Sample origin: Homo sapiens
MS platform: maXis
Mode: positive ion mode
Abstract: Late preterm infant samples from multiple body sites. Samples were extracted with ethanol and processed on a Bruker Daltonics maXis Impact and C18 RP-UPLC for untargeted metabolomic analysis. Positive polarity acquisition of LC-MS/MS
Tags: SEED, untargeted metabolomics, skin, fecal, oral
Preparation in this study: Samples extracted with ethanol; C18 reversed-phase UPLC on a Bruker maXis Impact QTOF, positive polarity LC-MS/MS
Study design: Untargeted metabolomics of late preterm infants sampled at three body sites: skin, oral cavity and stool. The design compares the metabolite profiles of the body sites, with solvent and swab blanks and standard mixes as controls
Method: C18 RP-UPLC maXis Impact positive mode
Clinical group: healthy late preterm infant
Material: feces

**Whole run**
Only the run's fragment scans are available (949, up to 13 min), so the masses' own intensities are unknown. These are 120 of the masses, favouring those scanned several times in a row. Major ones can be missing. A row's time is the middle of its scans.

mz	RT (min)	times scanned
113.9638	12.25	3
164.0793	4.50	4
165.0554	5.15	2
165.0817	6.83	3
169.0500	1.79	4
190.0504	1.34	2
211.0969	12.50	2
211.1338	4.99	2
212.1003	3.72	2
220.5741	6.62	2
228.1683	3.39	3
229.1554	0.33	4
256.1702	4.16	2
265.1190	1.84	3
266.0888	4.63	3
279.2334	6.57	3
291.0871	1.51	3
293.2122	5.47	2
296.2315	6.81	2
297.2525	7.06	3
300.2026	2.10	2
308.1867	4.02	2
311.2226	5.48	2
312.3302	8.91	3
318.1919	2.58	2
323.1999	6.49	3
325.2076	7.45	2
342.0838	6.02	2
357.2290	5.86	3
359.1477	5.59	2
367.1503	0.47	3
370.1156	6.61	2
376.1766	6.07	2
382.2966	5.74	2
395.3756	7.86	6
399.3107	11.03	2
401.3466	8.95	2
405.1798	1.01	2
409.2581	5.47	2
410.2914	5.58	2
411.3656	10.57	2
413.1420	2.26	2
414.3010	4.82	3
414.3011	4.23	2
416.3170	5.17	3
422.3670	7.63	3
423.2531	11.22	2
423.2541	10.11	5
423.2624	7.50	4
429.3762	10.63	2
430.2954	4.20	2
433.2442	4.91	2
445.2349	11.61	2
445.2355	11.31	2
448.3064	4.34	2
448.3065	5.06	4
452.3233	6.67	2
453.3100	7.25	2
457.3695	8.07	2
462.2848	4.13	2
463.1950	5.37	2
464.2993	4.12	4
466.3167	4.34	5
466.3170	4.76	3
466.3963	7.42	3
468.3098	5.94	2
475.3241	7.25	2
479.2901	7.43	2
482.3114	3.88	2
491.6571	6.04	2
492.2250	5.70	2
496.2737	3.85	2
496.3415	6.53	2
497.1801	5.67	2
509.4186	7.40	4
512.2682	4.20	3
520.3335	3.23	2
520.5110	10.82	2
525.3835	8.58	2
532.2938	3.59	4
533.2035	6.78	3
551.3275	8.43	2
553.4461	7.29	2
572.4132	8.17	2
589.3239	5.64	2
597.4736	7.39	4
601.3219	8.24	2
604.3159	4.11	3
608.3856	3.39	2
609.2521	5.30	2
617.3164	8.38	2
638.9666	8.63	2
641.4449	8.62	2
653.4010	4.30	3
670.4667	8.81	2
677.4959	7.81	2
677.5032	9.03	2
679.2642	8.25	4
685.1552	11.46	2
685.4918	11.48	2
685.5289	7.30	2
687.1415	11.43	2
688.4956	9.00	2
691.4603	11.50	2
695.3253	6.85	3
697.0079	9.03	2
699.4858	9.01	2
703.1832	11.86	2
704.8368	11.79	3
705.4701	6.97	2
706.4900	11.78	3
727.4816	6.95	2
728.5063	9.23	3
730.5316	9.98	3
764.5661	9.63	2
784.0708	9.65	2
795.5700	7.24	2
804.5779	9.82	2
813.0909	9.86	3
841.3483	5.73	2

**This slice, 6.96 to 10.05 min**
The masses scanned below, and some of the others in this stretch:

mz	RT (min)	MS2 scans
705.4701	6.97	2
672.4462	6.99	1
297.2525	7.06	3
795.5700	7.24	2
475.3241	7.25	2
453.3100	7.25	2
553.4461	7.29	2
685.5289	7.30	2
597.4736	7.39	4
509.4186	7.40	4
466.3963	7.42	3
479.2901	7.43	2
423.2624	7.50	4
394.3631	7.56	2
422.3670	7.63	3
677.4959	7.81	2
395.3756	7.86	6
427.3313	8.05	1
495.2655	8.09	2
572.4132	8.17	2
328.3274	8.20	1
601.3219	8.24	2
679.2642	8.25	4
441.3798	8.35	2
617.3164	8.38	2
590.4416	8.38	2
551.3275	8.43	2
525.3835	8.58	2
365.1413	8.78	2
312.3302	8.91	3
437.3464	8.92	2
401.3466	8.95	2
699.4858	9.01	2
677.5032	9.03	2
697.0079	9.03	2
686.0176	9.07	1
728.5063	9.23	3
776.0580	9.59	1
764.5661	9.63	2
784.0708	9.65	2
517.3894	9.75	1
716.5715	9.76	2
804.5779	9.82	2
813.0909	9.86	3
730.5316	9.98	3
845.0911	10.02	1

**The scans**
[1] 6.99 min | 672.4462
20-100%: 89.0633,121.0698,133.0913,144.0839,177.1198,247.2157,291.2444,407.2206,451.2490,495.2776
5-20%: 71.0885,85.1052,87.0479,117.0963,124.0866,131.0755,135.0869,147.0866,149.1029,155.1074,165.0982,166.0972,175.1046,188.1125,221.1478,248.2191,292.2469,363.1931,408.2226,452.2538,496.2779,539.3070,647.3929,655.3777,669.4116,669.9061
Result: Low-mass fragments fit 166.0972 C8H12N3O+, 155.1074 C9H15O2+, 124.0866 C6H10N3+.

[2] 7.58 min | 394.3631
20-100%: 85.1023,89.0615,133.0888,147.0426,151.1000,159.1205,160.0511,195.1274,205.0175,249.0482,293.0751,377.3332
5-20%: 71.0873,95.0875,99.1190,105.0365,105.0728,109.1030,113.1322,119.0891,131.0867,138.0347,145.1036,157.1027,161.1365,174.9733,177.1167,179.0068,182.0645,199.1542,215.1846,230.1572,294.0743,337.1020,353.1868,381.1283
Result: Low-mass fragments fit 131.0867 C10H11+, 113.1322 C8H17+, 85.1023 C6H13+.

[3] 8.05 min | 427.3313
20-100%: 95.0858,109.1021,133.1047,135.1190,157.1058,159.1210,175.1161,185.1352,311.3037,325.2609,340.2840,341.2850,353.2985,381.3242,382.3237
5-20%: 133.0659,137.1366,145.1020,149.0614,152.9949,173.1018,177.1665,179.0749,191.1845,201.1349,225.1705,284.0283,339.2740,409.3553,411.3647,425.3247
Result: Precursor loses CH2O2 to 381.3242. Low-mass fragments fit 145.1020 C11H13+, 109.1021 C8H13+, 95.0858 C7H11+.

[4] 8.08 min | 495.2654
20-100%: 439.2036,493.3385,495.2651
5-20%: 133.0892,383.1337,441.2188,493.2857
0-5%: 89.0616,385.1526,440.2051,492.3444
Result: Tentative composition C30H40O4P+. A better scan would help confirm this.

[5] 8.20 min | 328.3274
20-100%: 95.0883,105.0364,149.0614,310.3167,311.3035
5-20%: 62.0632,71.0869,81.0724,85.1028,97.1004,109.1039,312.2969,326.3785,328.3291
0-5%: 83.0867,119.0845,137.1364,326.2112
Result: Precursor loses H2O to 310.3167. Low-mass fragments fit 97.1004 C7H13+.

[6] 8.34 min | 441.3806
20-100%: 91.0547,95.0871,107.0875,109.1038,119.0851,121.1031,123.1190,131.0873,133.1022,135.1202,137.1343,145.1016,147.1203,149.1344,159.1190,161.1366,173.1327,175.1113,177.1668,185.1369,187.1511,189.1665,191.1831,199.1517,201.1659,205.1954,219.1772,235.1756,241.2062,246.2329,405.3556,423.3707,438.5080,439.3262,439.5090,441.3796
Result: Precursor loses H2O to 423.3707. Low-mass fragments fit 173.1327 C13H17+, 145.1016 C11H13+, 133.1022 C10H13+, 119.0851 C9H11+, 91.0547 C7H7+. Often a marker: 91.0547 (benzyl or tropylium); isomers are possible.

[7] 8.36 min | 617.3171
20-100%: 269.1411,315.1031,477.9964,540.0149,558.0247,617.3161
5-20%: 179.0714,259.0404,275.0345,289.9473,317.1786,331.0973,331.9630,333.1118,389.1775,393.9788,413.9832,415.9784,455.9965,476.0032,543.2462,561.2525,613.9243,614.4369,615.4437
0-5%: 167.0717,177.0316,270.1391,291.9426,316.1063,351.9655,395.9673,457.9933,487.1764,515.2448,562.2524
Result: Precursor loses C4H8 to 561.2525. Low-mass fragments fit 167.0717 C9H11O3+.

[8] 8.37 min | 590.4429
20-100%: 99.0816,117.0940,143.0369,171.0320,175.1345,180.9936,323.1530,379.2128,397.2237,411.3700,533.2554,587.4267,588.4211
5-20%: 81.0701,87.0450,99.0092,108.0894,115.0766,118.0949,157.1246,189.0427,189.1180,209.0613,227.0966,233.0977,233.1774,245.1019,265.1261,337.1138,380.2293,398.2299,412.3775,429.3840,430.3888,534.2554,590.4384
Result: Low-mass fragments fit 115.0766 C6H11O2+, 99.0816 C6H11O+, 87.0450 C4H7O2+, 81.0701 C6H9+.

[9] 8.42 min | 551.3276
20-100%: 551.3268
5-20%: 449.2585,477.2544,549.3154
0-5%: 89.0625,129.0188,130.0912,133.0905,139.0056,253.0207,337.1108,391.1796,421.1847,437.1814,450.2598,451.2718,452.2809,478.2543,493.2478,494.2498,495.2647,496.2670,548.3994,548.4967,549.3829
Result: Ion C33H44FN2O4+, likely [M+H]+ of C33H43FN2O4; structure open. A better scan would help confirm this. (p = 0.70).
Annotated peaks: 551.3268: precursor; 495.2647: C29H36FN2O4+ (C4H8 lost); 493.2478: C29H34FN2O4+ (C4H10 lost); 478.2543: C30H35FO4+•; 477.2544: C29H34FN2O3+ (C4H10O lost); 452.2809: C28H38NO4+ (C5H6FN lost); 451.2718: C28H37NO4+•; 421.1847: C26H26FO4+ (C7H18N2 lost); 337.1108: C20H16FNO3+•; 129.0188: C5H5O4+
Possible structures for C33H43FN2O4 [M+H]+ (probability): 0.27 Cc1nc2c(cc(C3CCC(C)(C)CC3)n2C)c(-c2cc(F)c3c(c2C)CCCO3)c1C(OC(C)(C)C)C(=O)O; 0.73 none of these

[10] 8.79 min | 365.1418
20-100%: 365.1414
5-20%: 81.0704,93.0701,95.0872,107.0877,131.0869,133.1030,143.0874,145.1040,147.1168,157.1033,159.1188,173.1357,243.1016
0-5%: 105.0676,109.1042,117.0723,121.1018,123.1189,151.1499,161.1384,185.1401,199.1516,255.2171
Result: Low-mass fragments fit 147.1168 C11H15+, 131.0869 C10H11+, 121.1018 C9H13+, 93.0701 C7H9+, 81.0704 C6H9+.

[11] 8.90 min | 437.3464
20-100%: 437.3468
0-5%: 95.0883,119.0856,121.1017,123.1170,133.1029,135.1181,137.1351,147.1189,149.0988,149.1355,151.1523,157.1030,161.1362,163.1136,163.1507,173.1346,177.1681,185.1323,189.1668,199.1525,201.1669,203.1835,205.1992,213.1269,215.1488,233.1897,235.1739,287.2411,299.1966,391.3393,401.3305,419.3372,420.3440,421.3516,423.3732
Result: Precursor loses H2O to 419.3372, CH2O2 to 391.3393. Low-mass fragments fit 135.1181 C10H15+, 123.1170 C9H15+, 121.1017 C9H13+, 119.0856 C9H11+.

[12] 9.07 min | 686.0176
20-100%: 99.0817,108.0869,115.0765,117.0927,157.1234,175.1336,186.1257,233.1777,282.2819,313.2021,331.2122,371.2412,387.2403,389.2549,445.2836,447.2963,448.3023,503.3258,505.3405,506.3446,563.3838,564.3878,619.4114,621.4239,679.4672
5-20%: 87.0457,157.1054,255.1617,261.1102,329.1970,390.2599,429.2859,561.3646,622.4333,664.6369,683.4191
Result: Low-mass fragments fit 157.1234 C9H17O2+, 115.0765 C6H11O2+, 99.0817 C6H11O+.

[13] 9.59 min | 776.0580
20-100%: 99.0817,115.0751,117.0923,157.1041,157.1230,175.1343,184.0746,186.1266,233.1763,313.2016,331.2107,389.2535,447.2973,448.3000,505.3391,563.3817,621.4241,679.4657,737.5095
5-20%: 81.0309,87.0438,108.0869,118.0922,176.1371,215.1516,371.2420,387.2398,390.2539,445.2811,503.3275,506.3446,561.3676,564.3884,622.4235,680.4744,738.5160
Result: Low-mass fragments fit 157.1230 C9H17O2+, 117.0923 C6H13O2+, 99.0817 C6H11O+, 87.0438 C4H7O2+.

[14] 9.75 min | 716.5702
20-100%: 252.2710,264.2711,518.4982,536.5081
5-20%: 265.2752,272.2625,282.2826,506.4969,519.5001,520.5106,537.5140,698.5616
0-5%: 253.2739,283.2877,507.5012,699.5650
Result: Ion formula C40H78NO9+; adduct and structure open. A better scan would help confirm this.

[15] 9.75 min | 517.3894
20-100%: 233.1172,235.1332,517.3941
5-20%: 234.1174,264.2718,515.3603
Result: Ion C30H54NaO5+, likely [M+Na]+ of C30H54O5; structure open. (p = 0.88).
Annotated peaks: 235.1332: C14H19O3+; 233.1172: C14H17O3+

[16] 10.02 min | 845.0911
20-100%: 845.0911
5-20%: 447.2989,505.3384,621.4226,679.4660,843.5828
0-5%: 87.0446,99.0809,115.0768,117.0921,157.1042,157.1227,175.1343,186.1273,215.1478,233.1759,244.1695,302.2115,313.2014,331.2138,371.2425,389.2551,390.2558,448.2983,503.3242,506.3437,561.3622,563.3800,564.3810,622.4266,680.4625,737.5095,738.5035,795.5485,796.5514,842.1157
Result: Low-mass fragments fit 117.0921 C6H13O2+, 87.0446 C4H7O2+.

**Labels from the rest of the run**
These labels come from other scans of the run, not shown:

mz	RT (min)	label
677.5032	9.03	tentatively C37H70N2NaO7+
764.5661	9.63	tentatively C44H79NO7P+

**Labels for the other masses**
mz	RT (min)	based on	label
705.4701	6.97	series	probably a PEG-type polymer or detergent, in a series 44.026 Da apart in neutral mass
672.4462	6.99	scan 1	unassigned
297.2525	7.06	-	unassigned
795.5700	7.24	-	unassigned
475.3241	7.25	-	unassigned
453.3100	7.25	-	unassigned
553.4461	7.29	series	probably a PEG-type polymer or detergent, in a series 44.026 Da apart in neutral mass
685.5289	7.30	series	probably a PEG-type polymer or detergent, in a series 44.026 Da apart in neutral mass
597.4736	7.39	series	probably a PEG-type polymer or detergent, in a series 44.026 Da apart in neutral mass
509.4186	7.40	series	probably a PEG-type polymer or detergent, in a series 44.026 Da apart in neutral mass
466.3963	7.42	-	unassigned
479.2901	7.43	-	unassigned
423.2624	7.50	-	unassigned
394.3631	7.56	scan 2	unassigned
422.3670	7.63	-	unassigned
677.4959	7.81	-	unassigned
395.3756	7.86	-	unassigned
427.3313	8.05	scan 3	unassigned
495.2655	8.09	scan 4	tentatively C30H40O4P+
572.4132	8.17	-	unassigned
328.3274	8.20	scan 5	unassigned
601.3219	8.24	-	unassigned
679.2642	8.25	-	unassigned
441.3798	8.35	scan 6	unassigned
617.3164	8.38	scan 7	unassigned
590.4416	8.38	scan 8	unassigned
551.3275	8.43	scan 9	probably C33H43FN2O4 [M+H]+
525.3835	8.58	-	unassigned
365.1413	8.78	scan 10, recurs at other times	unassigned (perhaps background, or a peak's tail)
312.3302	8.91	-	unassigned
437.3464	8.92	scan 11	unassigned
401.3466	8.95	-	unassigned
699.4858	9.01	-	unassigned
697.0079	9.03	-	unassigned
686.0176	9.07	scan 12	unassigned
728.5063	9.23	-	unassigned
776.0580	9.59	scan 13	unassigned
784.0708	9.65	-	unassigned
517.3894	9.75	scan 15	probably C30H54O5 [M+Na]+
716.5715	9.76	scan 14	probably C40H78NO9+
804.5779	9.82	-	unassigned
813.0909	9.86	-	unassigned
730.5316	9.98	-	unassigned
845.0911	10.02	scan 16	unassigned